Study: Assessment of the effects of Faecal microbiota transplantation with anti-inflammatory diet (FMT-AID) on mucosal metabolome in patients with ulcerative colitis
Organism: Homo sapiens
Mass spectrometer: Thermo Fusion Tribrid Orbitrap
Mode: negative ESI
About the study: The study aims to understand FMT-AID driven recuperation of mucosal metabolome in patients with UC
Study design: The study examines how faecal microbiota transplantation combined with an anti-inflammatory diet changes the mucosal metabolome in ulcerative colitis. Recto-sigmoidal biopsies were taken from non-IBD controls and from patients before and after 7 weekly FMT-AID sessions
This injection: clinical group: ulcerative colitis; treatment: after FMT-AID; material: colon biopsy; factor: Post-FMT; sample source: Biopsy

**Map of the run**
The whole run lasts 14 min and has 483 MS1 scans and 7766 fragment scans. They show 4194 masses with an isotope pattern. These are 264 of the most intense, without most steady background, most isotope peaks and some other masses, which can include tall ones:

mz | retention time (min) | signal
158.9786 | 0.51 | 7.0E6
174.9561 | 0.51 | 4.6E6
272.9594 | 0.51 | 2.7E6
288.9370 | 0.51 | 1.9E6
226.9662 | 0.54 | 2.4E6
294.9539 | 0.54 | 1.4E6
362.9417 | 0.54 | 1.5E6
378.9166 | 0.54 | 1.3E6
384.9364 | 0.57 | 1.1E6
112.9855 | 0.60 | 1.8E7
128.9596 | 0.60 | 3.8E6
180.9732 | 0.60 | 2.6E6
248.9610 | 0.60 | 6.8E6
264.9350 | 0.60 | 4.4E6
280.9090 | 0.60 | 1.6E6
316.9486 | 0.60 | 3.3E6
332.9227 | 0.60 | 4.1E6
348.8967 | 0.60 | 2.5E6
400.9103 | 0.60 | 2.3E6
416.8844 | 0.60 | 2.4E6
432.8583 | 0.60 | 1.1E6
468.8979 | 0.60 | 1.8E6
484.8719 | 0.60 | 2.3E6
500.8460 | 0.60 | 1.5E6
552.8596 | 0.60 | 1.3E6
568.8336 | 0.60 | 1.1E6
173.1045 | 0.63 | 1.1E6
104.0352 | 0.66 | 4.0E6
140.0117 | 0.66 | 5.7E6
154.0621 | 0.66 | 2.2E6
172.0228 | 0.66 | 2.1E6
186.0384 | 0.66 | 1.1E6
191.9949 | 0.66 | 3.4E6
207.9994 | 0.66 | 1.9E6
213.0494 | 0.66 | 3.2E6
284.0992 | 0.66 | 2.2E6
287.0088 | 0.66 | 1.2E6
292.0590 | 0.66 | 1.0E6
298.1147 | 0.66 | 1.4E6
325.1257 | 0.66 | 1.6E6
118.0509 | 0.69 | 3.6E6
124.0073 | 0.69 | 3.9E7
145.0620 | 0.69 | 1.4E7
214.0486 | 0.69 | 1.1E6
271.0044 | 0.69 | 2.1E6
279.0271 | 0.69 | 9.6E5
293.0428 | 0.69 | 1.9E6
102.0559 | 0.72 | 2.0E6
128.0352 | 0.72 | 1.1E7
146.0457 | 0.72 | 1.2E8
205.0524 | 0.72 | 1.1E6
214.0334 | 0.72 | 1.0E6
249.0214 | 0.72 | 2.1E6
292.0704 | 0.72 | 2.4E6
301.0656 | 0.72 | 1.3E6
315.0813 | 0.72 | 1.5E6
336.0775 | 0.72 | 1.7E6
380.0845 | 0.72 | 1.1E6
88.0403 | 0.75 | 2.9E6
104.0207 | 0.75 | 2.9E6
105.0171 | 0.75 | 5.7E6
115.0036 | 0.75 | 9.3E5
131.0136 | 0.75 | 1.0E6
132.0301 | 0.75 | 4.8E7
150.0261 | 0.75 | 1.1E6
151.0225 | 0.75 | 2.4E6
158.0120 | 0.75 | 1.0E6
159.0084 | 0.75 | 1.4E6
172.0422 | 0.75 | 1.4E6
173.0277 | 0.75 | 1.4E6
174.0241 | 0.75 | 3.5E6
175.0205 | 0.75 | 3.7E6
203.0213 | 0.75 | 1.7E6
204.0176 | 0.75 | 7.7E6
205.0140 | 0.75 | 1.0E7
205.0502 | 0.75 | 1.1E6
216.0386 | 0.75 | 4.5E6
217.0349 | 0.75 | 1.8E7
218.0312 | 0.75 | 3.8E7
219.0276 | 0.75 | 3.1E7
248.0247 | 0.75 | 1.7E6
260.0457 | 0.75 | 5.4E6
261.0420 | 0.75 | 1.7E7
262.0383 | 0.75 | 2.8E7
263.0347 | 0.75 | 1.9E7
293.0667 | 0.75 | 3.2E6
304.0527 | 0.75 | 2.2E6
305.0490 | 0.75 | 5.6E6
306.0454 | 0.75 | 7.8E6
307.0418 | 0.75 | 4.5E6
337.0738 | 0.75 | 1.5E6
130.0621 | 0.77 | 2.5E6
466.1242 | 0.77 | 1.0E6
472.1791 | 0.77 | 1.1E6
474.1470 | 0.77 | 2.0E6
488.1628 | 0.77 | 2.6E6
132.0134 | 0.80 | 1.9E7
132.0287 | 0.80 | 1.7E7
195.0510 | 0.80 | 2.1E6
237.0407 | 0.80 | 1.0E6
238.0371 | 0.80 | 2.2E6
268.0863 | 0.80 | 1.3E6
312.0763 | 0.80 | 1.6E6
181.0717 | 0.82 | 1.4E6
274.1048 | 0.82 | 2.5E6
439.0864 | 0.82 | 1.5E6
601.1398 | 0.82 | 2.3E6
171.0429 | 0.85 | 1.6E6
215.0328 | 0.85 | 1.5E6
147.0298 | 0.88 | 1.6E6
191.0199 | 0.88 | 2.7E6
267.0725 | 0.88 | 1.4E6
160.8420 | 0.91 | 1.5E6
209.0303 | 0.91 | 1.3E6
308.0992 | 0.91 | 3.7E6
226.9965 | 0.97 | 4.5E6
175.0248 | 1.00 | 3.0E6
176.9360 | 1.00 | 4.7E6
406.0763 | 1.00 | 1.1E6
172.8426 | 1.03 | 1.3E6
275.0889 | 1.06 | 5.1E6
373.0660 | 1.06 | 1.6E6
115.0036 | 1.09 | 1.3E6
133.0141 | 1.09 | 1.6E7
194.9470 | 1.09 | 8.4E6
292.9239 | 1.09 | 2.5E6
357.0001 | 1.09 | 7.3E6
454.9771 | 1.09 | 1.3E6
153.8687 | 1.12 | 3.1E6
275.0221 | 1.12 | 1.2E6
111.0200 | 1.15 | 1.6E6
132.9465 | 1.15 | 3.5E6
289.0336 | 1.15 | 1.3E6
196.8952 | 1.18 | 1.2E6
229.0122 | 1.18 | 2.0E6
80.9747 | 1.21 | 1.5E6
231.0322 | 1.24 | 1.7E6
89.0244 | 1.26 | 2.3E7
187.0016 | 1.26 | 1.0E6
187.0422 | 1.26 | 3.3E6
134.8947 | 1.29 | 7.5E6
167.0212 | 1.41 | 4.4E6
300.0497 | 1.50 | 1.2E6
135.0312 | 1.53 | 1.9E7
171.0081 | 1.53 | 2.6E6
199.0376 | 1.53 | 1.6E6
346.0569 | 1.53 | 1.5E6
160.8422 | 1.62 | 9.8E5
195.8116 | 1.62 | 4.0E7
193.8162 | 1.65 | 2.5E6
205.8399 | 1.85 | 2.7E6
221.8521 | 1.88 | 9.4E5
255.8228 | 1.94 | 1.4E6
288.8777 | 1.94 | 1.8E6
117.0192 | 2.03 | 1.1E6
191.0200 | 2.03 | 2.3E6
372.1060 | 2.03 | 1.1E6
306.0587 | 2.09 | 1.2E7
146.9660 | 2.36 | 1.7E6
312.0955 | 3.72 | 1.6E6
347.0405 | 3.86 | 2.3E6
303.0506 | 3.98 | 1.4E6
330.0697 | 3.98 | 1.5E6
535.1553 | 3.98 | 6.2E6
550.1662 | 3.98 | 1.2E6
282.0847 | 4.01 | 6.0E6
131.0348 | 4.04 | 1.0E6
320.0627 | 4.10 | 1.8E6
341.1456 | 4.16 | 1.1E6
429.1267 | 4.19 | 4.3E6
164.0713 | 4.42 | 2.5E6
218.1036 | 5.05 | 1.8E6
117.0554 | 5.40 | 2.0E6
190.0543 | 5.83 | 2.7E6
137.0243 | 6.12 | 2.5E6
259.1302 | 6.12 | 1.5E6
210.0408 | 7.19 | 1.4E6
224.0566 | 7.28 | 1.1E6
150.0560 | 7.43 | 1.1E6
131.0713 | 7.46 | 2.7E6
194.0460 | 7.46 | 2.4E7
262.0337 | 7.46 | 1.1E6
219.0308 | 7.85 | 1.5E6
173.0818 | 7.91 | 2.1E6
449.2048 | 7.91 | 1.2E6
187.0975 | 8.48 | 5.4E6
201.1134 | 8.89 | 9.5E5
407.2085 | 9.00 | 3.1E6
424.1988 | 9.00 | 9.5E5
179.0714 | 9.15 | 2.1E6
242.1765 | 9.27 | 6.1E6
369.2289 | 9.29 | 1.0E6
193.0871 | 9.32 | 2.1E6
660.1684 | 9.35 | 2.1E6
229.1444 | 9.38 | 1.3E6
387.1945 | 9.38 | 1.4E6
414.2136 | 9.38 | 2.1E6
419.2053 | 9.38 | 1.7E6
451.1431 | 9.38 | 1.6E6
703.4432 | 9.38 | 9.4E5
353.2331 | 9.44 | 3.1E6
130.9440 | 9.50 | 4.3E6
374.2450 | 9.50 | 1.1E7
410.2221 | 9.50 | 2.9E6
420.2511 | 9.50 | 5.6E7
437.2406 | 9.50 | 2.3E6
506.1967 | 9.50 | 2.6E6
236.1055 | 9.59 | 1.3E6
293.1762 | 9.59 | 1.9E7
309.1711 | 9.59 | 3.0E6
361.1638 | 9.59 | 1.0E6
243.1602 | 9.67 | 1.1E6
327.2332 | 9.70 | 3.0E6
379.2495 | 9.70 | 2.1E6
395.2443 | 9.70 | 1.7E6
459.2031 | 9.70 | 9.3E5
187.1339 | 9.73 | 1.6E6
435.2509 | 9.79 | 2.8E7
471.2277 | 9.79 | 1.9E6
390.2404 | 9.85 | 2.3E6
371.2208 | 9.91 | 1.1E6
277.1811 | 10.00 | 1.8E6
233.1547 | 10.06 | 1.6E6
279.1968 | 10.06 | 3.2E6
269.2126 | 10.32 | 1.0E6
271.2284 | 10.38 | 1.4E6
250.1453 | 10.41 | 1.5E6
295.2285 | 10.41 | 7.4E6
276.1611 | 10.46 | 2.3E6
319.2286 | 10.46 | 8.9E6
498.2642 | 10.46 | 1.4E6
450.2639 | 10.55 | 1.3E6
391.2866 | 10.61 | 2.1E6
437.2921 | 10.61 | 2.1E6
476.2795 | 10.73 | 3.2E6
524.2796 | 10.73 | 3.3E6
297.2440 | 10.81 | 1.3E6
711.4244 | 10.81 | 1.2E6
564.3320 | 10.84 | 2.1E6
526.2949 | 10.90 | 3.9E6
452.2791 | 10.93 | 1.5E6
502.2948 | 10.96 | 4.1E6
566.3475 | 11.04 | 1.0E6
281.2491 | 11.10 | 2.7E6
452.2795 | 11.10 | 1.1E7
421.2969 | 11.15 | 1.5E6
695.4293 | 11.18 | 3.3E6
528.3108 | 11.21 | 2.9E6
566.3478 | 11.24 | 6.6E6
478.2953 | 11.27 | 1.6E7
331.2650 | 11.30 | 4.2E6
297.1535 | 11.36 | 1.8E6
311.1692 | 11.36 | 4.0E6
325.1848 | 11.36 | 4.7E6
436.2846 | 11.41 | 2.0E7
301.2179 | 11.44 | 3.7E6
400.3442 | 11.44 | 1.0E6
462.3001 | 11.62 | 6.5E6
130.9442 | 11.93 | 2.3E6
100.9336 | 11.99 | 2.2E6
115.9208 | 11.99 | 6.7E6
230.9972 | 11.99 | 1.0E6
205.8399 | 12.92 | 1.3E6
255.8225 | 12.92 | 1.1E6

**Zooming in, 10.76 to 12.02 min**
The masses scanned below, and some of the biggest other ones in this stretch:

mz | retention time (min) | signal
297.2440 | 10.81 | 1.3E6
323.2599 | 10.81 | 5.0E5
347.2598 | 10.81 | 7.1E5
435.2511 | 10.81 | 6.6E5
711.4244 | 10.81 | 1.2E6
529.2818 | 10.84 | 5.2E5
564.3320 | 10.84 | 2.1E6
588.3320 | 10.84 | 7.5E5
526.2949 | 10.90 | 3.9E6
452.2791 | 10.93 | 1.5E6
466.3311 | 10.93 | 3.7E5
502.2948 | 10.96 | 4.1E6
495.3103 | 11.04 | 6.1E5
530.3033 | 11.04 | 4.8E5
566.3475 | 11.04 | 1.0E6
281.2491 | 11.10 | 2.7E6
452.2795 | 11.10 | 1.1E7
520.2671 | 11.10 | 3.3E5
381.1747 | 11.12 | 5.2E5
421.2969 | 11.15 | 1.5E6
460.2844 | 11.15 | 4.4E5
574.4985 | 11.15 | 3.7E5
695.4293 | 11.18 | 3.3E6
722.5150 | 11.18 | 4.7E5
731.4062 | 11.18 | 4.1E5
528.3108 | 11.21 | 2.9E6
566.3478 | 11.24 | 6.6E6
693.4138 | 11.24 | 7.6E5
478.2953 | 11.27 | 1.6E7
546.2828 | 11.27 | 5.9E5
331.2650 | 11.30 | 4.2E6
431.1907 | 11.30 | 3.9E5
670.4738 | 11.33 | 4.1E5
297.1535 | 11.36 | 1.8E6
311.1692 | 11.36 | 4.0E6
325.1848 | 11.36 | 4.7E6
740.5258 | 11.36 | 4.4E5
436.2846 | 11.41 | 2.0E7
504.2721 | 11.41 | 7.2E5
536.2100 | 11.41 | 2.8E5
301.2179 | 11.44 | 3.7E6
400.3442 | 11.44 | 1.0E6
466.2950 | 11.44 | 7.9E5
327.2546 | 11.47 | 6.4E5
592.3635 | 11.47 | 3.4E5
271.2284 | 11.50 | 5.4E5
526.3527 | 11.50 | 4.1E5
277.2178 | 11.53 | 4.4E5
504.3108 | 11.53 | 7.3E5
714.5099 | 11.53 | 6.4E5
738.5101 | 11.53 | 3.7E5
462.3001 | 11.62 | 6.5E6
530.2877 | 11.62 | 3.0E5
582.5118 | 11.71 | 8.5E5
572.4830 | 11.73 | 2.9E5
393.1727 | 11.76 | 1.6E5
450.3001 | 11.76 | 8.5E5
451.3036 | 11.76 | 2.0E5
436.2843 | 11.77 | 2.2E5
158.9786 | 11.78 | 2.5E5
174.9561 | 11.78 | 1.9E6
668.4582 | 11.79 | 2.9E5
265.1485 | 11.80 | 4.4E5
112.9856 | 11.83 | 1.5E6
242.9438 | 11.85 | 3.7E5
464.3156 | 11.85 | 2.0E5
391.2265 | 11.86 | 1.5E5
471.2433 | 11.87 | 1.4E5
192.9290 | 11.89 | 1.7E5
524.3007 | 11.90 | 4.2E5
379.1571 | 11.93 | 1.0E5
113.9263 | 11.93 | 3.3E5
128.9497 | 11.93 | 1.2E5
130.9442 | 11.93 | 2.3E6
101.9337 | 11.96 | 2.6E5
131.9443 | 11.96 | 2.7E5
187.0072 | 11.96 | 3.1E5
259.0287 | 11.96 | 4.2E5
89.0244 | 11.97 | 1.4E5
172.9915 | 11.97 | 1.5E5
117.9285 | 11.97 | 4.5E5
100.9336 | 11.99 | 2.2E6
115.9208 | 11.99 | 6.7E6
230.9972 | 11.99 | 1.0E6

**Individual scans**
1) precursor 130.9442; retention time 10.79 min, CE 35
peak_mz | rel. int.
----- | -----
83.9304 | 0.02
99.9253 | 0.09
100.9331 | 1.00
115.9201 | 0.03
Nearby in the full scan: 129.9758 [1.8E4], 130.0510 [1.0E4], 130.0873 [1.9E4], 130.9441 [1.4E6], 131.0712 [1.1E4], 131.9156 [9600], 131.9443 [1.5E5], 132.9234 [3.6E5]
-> Likely inorganic or metal-containing ion. Confidence 0.80.

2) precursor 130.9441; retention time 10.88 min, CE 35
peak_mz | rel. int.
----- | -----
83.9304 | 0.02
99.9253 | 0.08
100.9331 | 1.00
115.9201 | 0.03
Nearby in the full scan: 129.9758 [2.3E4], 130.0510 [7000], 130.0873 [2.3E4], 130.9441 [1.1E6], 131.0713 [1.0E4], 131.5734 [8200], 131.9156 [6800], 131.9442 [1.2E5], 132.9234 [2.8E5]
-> Likely inorganic or metal-containing ion. Confidence 0.80.

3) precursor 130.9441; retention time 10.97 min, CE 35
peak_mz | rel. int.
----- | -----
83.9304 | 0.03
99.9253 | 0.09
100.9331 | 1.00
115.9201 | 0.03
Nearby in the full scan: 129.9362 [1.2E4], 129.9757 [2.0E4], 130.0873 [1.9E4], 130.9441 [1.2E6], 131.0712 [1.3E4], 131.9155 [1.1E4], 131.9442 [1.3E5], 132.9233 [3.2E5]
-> Likely inorganic or metal-containing ion. Confidence 0.80.

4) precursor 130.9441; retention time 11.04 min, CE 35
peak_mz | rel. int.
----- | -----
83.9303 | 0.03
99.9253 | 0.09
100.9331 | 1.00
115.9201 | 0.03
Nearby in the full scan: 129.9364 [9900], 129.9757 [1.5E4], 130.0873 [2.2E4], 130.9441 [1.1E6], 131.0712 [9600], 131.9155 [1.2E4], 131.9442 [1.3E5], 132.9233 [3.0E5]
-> Likely inorganic or metal-containing ion. Confidence 0.80.

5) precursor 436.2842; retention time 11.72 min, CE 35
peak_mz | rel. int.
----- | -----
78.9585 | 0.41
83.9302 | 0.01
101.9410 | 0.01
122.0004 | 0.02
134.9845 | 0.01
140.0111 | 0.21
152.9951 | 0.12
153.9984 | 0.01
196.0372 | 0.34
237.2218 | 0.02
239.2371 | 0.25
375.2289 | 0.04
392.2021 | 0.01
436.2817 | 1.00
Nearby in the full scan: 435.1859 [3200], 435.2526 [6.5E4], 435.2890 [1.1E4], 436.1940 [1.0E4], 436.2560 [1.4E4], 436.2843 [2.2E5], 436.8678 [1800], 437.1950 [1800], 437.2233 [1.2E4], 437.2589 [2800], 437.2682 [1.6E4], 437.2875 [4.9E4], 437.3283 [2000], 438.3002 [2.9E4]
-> Composition C21H43NO6P-; not identified further. Confidence 1.00.
Peaks: m/z 436.2817 C21H43NO6P- precursor; m/z 375.2289 C19H36O5P-; m/z 239.2371 C16H31O-; m/z 237.2218 C16H29O-; m/z 196.0372 C5H11NO5P-; m/z 152.9951 C3H6O5P-; m/z 140.0111 C2H7NO4P-; m/z 122.0004 C2H5NO3P-; m/z 78.9585 O3P-

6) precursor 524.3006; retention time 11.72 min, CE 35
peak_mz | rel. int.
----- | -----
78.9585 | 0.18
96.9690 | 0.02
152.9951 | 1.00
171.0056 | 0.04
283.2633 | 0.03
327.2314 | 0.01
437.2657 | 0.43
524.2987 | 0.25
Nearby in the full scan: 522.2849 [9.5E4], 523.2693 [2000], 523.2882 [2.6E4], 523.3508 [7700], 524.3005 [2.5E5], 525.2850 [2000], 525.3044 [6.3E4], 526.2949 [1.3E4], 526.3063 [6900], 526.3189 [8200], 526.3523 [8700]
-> C24H48NO9P, seen as [M-H]-: LPS 18:0.
Peaks: m/z 524.2987 C24H47NO9P- precursor; m/z 437.2657 C21H42O7P-; m/z 283.2633 C18H35O2-; m/z 171.0056 C3H8O6P-; m/z 152.9951 C3H6O5P-; m/z 78.9585 O3P-

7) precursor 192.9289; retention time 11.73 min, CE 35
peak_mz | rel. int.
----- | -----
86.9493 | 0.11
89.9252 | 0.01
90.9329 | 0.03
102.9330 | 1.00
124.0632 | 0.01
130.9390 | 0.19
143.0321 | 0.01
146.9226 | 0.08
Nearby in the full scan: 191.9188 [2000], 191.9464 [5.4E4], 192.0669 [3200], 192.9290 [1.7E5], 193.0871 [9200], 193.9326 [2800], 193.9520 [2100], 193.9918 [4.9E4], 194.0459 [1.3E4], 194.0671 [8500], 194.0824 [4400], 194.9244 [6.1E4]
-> Likely inorganic or metal-containing ion. Confidence 0.80.

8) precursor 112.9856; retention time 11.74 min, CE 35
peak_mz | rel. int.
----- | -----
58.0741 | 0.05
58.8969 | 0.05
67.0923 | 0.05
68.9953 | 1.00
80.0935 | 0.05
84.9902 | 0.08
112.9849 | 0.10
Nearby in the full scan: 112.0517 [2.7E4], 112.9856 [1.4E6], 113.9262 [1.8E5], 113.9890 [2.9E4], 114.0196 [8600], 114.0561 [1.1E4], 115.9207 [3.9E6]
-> Likely formula C2HF3O2 ([M-H]-, ion C2F3O2-). Confidence 0.99.
Peaks: m/z 112.9849 C2F3O2- precursor; m/z 84.9902 CF3O-; m/z 68.9953 CF3-
Candidates for C2HF3O2 [M-H]-, with the chance of each: 50% Trifluoroacetic acid, O=C(O)C(F)(F)F; 19% 2,2-difluoro-2-hydroxyacetyl fluoride, O=C(F)C(O)(F)F; 3% fluoro 2,2-difluoroacetate, O=C(OF)C(F)F; 28% other

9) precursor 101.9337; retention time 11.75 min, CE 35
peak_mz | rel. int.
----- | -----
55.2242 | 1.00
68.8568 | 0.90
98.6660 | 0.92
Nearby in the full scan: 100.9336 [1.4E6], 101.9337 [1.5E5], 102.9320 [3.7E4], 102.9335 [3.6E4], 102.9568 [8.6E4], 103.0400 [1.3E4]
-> Likely inorganic or metal-containing ion. A better scan would help confirm this. Confidence 0.78.

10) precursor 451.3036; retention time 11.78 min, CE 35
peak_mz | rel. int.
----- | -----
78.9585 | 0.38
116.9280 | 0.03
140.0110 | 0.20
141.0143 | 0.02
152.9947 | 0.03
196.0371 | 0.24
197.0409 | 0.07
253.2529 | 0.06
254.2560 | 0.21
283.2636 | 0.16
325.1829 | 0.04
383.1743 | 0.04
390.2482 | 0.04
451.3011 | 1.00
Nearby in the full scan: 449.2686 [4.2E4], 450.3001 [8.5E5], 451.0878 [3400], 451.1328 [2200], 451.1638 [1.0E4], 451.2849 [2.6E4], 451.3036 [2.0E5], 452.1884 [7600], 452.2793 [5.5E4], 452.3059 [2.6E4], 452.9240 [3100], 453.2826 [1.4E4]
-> Composition C22H45NO6P-; not identified further. The selected precursor is its M+1 isotope peak. Confidence 0.94.

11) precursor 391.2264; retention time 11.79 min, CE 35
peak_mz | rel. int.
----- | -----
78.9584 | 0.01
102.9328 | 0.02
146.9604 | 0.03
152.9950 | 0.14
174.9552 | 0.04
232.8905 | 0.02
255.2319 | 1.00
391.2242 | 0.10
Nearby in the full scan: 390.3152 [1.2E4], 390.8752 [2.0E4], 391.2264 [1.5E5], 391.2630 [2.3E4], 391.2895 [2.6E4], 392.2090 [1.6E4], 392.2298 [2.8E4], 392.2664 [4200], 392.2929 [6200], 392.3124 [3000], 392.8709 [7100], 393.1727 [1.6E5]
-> [M-H]- of C19H37O6P; a weak lead is CPA(16:0/0:0), CCCCCCCCCCCCCCCC(=O)OCC1COP(=O)(O)O1 or something close to it. Confidence 0.63.
Peaks: m/z 391.2242 C19H36O6P- precursor; m/z 255.2319 C16H31O2-; m/z 152.9950 C3H6O5P-

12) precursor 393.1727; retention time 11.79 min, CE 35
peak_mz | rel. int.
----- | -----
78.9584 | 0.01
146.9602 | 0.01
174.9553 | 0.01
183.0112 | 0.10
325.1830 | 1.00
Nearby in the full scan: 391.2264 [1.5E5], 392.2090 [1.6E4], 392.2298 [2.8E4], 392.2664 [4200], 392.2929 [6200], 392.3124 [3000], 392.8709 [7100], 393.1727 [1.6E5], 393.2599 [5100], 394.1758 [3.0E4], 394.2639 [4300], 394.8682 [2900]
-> Likely formula C18H30O3S ([M-H+HCOONa]-, ion C19H30NaO5S-). Another ion of the same compound would help confirm this. Confidence 0.84.
Peaks: m/z 325.1830 C18H29O3S-; m/z 183.0112 C8H7O3S-

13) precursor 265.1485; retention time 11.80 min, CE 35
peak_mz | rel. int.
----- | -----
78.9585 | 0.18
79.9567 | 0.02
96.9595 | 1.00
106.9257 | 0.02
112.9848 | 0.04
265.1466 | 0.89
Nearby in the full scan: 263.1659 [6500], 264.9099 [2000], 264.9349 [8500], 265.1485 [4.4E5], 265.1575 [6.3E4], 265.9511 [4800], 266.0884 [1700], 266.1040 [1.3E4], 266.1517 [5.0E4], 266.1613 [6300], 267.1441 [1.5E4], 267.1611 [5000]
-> [M-H]- of C12H26O4S; probably Dodecyl sulfate, CCCCCCCCCCCCOS(=O)(=O)O or a near isomer. Confidence 0.90.
Peaks: m/z 265.1466 C12H25O4S- precursor; m/z 96.9595 HO4S-

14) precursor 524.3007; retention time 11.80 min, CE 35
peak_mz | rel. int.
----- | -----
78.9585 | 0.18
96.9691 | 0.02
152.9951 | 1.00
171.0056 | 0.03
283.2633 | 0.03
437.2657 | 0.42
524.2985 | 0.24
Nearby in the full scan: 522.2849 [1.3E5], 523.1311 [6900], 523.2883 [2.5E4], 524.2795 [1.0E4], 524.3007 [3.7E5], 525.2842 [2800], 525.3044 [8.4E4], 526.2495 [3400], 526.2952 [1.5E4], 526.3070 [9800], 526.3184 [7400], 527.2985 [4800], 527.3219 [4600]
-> C24H48NO9P, seen as [M-H]-: LPS 18:0.
Peaks: m/z 524.2985 C24H47NO9P- precursor; m/z 437.2657 C21H42O7P-; m/z 283.2633 C18H35O2-; m/z 171.0056 C3H8O6P-; m/z 152.9951 C3H6O5P-; m/z 78.9585 O3P-

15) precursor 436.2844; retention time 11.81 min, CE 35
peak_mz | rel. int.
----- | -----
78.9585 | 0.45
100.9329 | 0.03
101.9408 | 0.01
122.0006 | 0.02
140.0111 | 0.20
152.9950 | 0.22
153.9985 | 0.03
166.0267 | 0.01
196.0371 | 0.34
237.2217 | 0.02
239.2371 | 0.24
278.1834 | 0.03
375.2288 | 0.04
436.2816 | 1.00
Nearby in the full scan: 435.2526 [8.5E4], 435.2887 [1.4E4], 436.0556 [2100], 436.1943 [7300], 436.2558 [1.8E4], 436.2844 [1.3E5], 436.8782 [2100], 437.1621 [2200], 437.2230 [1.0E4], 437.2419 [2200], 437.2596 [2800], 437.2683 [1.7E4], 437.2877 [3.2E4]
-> Composition C21H43NO6P-; not identified further. Confidence 1.00. Likely class: Glycerophospholipids.
Peaks: m/z 436.2816 C21H43NO6P- precursor; m/z 375.2288 C19H36O5P-; m/z 239.2371 C16H31O-; m/z 237.2217 C16H29O-; m/z 196.0371 C5H11NO5P-; m/z 152.9950 C3H6O5P-; m/z 140.0111 C2H7NO4P-; m/z 122.0006 C2H5NO3P-; m/z 78.9585 O3P-

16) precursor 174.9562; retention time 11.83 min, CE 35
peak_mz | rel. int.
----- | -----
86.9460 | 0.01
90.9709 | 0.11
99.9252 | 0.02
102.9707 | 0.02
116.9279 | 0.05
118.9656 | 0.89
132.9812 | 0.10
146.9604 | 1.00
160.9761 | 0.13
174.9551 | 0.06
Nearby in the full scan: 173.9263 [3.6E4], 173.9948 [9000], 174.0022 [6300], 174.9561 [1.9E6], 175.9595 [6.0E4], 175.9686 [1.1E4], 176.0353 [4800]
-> Likely calcium adduct ion: CaC3H3O6-. Confidence 0.89.

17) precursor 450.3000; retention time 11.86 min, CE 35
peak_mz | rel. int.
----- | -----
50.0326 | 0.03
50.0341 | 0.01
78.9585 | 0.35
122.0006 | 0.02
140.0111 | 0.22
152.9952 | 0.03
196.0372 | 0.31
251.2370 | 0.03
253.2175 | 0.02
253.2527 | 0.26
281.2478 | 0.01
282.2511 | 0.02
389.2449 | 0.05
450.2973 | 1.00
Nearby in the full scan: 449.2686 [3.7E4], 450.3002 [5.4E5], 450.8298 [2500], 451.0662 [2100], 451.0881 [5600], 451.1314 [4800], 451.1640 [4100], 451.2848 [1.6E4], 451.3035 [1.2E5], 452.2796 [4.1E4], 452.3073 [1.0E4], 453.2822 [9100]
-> Composition C22H45NO6P-; not identified further. Confidence 1.00. Likely class: Glycerophospholipids.
Peaks: m/z 450.2973 C22H45NO6P- precursor; m/z 389.2449 C20H38O5P-; m/z 253.2527 C17H33O-; m/z 253.2175 C16H29O2-; m/z 251.2370 C17H31O-; m/z 196.0372 C5H11NO5P-; m/z 152.9952 C3H6O5P-; m/z 140.0111 C2H7NO4P-; m/z 122.0006 C2H5NO3P-; m/z 78.9585 O3P-

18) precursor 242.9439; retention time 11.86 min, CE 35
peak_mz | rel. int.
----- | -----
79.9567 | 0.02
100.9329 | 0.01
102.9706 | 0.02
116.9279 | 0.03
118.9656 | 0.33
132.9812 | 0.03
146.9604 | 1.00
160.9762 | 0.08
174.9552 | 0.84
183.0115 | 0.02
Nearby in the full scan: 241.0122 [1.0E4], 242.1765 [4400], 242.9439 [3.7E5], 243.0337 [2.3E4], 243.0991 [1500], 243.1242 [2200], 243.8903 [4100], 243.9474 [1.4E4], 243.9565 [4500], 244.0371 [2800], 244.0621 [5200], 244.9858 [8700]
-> Likely inorganic or metal-containing ion. A better scan would help confirm this. Confidence 0.78.

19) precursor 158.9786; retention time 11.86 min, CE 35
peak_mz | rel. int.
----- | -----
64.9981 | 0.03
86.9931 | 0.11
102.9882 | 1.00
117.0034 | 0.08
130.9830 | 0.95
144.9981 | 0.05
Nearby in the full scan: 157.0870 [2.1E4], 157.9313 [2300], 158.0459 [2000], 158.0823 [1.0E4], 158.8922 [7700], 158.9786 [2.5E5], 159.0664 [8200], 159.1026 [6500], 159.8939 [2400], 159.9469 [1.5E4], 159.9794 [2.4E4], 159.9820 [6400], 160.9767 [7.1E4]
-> Likely magnesium adduct ion: MgC3H3O6-. Confidence 0.86.

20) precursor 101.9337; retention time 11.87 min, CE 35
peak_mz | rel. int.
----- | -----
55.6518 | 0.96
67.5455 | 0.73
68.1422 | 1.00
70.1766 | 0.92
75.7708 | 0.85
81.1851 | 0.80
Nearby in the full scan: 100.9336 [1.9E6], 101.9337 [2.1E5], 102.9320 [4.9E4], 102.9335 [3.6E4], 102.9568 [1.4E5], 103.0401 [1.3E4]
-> Likely inorganic or metal-containing ion. A better scan would help confirm this. Confidence 0.78.

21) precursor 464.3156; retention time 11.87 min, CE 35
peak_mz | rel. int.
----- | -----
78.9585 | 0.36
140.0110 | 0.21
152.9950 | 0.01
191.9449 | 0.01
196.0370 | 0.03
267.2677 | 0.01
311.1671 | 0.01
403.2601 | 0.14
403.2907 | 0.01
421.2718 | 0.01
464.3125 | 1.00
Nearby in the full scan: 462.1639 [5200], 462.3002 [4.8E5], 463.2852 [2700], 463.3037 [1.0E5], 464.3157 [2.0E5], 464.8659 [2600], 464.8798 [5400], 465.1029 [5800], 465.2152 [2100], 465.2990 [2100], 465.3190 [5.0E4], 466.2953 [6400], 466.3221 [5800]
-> Likely the lipid LPE O-18:1 (C23H48NO6P, [M-H]-). Confidence 0.80.
Peaks: m/z 464.3125 C23H47NO6P- precursor; m/z 403.2601 C21H40O5P-; m/z 196.0370 C5H11NO5P-; m/z 140.0110 C2H7NO4P-; m/z 78.9585 O3P-

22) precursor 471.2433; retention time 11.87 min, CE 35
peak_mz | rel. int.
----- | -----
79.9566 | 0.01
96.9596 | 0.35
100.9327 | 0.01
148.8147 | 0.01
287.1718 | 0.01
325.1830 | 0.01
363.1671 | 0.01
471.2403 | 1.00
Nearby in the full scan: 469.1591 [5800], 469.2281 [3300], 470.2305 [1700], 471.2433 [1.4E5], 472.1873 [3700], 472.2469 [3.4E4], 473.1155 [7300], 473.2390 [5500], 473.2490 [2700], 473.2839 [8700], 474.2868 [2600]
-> Likely formula C24H40O7S ([M-H]-, ion C24H39O7S-). Confidence 0.77.
Peaks: m/z 471.2403 C24H39O7S- precursor; m/z 96.9596 HO4S-
Candidates for C24H40O7S [M-H]-, with the chance of each: 8% 3-Ketopetromyzonol sulfate, CC(CCCOS(=O)(=O)O)C1CCC2C3C(O)CC4CC(=O)CCC4(C)C3CC(O)C12C; 7% CC(CCCOS(=O)(=O)O)C1CCCC2C1C(O)CC1C2C(O)CC2CC(=O)CCC21C; 4% Ursodeoxycholic acid 3-sulfate, CC(CCC(=O)O)C1CCC2C3C(O)CC4CC(OS(=O)(=O)O)CCC4(C)C3CCC12C; 3% CC(CCC(=O)O)C1CCC2C3CCC4CC(O)(OS(=O)(=O)O)CCC4(C)C3CCC12C; 78% other

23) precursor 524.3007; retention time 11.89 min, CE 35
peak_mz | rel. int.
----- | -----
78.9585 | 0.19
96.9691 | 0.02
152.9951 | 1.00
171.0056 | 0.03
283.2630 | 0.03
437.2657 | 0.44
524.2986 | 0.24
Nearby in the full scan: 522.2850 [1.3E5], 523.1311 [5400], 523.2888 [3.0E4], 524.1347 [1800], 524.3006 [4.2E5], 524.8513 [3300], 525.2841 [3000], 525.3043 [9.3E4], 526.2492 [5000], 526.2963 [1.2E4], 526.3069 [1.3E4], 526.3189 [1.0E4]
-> Lipid LPS 18:0 (C24H48NO9P, [M-H]-), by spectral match.
Peaks: m/z 524.2986 C24H47NO9P- precursor; m/z 437.2657 C21H42O7P-; m/z 283.2630 C18H35O2-; m/z 171.0056 C3H8O6P-; m/z 152.9951 C3H6O5P-; m/z 78.9585 O3P-

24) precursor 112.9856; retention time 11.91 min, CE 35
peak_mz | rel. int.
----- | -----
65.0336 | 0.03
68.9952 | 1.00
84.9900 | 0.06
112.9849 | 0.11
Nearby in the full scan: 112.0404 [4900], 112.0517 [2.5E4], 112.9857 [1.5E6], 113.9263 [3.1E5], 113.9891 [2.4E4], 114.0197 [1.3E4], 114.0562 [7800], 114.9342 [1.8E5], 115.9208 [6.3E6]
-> [M-H]- of C2HF3O2; best candidate, uncertain: Trifluoroacetic acid, O=C(O)C(F)(F)F. Confidence 0.53.
Peaks: m/z 112.9849 C2F3O2- precursor; m/z 84.9900 CF3O-; m/z 68.9952 CF3-
Candidates for C2HF3O2 [M-H]-, with the chance of each: 53% Trifluoroacetic acid, O=C(O)C(F)(F)F; 14% 2,2-difluoro-2-hydroxyacetyl fluoride, O=C(F)C(O)(F)F; 3% fluoro 2,2-difluoroacetate, O=C(OF)C(F)F; 30% other

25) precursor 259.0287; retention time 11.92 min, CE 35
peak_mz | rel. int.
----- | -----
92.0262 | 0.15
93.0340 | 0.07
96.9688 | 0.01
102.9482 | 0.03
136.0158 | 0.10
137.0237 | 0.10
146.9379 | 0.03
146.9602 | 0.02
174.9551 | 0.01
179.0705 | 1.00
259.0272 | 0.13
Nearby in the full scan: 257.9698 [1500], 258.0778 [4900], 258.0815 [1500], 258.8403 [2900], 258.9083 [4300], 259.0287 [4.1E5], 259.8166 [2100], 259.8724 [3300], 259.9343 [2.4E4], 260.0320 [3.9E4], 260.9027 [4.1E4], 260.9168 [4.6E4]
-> Likely propyl 4-hydroxybenzoate sulfate, CCCOC(=O)c1ccc(OS(=O)(=O)O)cc1 (C10H12O6S, [M-H]-). Confidence 0.76. Likely class: Benzene and substituted derivatives.
Peaks: m/z 259.0272 C10H11O6S- precursor; m/z 179.0705 C10H11O3-; m/z 137.0237 C7H5O3-; m/z 136.0158 C7H4O3-•; m/z 93.0340 C6H5O-; m/z 92.0262 C6H4O-•
Candidates for C10H12O6S [M-H]-, with the chance of each: 76% propyl 4-hydroxybenzoate sulfate, CCCOC(=O)c1ccc(OS(=O)(=O)O)cc1; 24% other

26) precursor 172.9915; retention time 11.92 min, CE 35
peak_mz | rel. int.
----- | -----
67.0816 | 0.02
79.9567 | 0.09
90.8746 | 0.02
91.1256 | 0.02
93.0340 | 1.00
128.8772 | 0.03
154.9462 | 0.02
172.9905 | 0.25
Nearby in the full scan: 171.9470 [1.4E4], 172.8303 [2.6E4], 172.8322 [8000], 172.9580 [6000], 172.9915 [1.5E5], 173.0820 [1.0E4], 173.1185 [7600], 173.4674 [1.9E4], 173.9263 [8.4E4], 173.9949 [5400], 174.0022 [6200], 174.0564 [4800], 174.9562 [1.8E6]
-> [M-H]- of C6H6O4S; best candidate, uncertain: Phenylsulfate, O=S(=O)(O)Oc1ccccc1. Confidence 0.50.
Peaks: m/z 172.9905 C6H5O4S- precursor; m/z 93.0340 C6H5O-
Candidates for C6H6O4S [M-H]-, with the chance of each: 50% Phenylsulfate, O=S(=O)(O)Oc1ccccc1; 50% other

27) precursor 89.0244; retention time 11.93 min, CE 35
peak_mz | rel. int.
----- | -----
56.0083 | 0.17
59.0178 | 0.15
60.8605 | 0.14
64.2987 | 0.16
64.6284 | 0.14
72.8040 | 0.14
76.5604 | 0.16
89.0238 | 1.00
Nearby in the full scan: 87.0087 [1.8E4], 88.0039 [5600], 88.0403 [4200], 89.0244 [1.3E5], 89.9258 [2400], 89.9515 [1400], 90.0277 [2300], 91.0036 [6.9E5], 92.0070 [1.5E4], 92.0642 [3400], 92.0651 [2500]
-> Composition C3H5O3-; not identified further. A better scan would help confirm this. Much of the strong signal is not assigned to this ion.

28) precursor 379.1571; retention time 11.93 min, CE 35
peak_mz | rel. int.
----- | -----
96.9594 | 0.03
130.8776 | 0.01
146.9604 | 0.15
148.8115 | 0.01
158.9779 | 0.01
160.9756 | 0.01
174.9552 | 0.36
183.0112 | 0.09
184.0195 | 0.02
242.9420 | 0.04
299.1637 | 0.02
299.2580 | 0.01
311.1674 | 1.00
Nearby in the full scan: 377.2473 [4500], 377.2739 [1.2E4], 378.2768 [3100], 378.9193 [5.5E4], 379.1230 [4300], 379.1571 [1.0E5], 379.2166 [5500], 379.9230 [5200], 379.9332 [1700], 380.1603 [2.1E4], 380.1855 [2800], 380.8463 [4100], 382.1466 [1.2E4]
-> Likely formula C17H28O3S ([M-H+HCOONa]-, ion C18H28NaO5S-). Confidence 0.88. Likely class: Benzene and substituted derivatives. Another ion of the same compound would help confirm this.
Peaks: m/z 311.1674 C17H27O3S-; m/z 183.0112 C8H7O3S-

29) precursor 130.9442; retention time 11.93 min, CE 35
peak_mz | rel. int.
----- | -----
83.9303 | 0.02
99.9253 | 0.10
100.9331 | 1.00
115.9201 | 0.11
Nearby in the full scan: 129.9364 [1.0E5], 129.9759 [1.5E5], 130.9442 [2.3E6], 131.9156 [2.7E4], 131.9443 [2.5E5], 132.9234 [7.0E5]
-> Likely inorganic or metal-containing ion. Confidence 0.80.

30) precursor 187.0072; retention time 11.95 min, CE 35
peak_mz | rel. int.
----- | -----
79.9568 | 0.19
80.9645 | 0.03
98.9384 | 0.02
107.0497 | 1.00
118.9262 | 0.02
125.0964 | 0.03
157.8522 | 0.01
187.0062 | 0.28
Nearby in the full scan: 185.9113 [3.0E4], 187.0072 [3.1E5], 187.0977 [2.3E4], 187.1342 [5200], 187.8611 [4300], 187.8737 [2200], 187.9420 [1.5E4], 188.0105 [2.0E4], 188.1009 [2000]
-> Likely p-Cresol sulfate, Cc1ccc(OS(=O)(=O)O)cc1 (C7H8O4S, [M-H]-). Confidence 0.74.
Peaks: m/z 187.0062 C7H7O4S- precursor; m/z 107.0497 C7H7O-
Candidates for C7H8O4S [M-H]-, with the chance of each: 74% p-Cresol sulfate, Cc1ccc(OS(=O)(=O)O)cc1; 5% o-cresol sulfate, Cc1ccccc1OS(=O)(=O)O; 21% other

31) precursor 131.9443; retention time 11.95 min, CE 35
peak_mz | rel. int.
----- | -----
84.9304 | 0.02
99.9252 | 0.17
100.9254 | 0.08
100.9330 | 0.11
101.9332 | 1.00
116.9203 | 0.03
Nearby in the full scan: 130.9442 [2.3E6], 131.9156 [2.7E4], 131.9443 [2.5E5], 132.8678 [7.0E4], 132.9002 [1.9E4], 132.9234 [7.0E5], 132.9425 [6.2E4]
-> Likely inorganic or metal-containing ion. Confidence 0.80.

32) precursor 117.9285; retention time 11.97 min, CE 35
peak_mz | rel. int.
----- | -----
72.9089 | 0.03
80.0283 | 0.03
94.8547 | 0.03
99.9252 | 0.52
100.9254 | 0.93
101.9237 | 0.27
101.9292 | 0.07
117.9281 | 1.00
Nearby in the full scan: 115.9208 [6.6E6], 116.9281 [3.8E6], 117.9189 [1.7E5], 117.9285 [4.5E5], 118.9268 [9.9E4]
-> Likely inorganic or metal-containing ion. A better scan would help confirm this. Confidence 0.78.

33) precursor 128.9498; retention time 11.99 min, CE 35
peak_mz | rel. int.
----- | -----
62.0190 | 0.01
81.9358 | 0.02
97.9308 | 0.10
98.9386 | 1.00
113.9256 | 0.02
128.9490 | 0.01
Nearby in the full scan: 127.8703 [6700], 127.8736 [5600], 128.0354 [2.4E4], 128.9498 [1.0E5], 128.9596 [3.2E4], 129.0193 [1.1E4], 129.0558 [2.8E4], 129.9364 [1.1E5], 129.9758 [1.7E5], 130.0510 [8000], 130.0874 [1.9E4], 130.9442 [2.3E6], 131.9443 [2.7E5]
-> Likely inorganic or metal-containing ion. Confidence 0.80.

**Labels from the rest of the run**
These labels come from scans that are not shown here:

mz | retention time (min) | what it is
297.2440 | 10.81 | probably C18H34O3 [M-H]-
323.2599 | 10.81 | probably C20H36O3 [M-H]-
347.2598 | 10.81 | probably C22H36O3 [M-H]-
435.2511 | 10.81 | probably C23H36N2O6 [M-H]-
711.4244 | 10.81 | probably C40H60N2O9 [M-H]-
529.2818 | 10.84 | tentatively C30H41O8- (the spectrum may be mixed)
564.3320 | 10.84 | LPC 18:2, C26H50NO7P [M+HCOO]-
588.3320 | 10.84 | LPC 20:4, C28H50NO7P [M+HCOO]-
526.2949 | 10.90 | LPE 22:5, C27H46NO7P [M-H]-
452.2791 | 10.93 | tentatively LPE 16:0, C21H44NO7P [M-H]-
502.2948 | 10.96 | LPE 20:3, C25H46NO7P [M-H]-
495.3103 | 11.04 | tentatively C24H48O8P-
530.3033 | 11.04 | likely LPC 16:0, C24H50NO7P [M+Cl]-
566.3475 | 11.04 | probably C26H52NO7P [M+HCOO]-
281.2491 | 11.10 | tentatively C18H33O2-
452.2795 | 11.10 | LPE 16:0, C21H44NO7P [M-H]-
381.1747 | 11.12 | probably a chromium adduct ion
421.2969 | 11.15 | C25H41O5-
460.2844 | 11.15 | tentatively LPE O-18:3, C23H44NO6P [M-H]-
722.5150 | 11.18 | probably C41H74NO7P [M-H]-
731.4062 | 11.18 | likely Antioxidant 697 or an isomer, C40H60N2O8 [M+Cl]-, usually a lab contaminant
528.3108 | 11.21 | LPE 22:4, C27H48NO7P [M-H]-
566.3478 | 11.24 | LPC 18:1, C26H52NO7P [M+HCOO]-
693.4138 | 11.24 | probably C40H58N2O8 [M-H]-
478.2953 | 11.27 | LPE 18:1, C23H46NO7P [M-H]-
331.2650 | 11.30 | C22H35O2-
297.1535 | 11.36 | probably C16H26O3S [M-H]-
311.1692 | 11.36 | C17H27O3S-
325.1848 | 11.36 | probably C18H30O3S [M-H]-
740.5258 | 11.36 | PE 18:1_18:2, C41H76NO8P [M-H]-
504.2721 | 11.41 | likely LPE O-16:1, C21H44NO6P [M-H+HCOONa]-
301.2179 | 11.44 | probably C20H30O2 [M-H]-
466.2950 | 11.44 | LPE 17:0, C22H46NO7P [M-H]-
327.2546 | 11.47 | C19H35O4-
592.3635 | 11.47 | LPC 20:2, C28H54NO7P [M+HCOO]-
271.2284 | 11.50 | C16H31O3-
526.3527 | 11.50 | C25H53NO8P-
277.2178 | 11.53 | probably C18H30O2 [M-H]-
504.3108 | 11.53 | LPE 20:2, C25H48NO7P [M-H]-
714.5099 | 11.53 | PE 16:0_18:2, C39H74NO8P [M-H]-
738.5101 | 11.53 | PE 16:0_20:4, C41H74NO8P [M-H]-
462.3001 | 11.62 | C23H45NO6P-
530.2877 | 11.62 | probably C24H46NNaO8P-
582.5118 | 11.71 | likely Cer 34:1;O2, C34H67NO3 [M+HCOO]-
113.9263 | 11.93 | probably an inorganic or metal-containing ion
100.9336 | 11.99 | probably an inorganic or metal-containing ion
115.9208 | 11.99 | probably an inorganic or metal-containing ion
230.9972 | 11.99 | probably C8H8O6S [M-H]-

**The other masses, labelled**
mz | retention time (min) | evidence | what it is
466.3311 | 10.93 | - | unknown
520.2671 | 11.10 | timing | probably [M-H+HCOONa]- of the molecule that gives 452.2795 (LPE 16:0)
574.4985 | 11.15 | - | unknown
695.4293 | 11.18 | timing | probably [M-H]- of the molecule that gives 731.4062 (likely Antioxidant 697 or an isomer), usually a lab contaminant
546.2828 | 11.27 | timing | probably [M-H+HCOONa]- of the molecule that gives 478.2953 (LPE 18:1)
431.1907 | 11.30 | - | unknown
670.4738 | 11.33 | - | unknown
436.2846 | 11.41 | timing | probably [M-H]- of the molecule that gives 504.2721 (likely LPE O-16:1)
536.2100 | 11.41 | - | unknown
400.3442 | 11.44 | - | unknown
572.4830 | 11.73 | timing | probably [M+Cl]- of the molecule that gives 582.5118 (likely Cer 34:1;O2)
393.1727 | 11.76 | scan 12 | probably C18H30O3S [M-H+HCOONa]-
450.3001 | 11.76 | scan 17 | C22H45NO6P-
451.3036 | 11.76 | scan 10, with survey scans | probably an isotope peak of 450.3001
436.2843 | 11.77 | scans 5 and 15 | C21H43NO6P-
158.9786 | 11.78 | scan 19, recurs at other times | probably a magnesium adduct ion (perhaps background, or a peak's tail)
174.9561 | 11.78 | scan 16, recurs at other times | probably a calcium adduct ion (perhaps background, or a peak's tail)
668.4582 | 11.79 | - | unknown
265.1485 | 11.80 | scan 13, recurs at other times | likely Dodecyl sulfate or an isomer, C12H26O4S [M-H]-, usually a lab contaminant (perhaps background, or a peak's tail)
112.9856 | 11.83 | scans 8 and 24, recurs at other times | tentatively Trifluoroacetic acid, C2HF3O2 [M-H]-, usually a lab contaminant (perhaps background, or a peak's tail)
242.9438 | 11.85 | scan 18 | probably an inorganic or metal-containing ion
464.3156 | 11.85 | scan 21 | likely LPE O-18:1, C23H48NO6P [M-H]-
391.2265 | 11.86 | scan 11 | tentatively CPA(16:0/0:0) or an isomer, C19H37O6P [M-H]-
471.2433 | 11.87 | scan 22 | probably C24H40O7S [M-H]-
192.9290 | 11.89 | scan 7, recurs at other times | probably an inorganic or metal-containing ion (perhaps background, or a peak's tail)
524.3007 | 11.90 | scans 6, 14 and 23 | putatively LPS 18:0, C24H48NO9P [M-H]-
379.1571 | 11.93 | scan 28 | probably C17H28O3S [M-H+HCOONa]-
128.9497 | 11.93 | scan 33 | probably an inorganic or metal-containing ion
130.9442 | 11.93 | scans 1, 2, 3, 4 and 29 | probably an inorganic or metal-containing ion
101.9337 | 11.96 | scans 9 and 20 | probably an inorganic or metal-containing ion
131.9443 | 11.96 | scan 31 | probably an inorganic or metal-containing ion
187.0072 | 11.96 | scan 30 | likely p-Cresol sulfate, C7H8O4S [M-H]-
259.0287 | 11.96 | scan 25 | likely propyl 4-hydroxybenzoate sulfate, C10H12O6S [M-H]-
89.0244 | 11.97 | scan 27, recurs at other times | probably C3H5O3- (the spectrum may be mixed) (perhaps background, or a peak's tail)
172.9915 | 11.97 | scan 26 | tentatively Phenylsulfate, C6H6O4S [M-H]-
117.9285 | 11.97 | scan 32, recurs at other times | probably an inorganic or metal-containing ion (perhaps background, or a peak's tail)

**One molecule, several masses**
- At 11.10 min, 2 masses probably come from one molecule, LPE 16:0 (C21H44NO7P): 452.2795 [M-H]- and 520.2671 [M-H+HCOONa]-.
- At 11.18 min, 2 masses probably come from one molecule, likely Antioxidant 697 or an isomer (C40H60N2O8), usually a lab contaminant: 731.4062 [M+Cl]- and 695.4293 [M-H]-.
- At 11.27 min, 2 masses probably come from one molecule, LPE 18:1 (C23H46NO7P): 478.2953 [M-H]- and 546.2828 [M-H+HCOONa]-.
- At 11.41 min, 2 masses probably come from one molecule, likely LPE O-16:1 (C21H44NO6P): 504.2721 [M-H+HCOONa]- and 436.2846 [M-H]-.
- At 11.71 min, 2 masses probably come from one molecule, likely Cer 34:1;O2 (C34H67NO3): 582.5118 [M+HCOO]- and 572.4830 [M+Cl]-.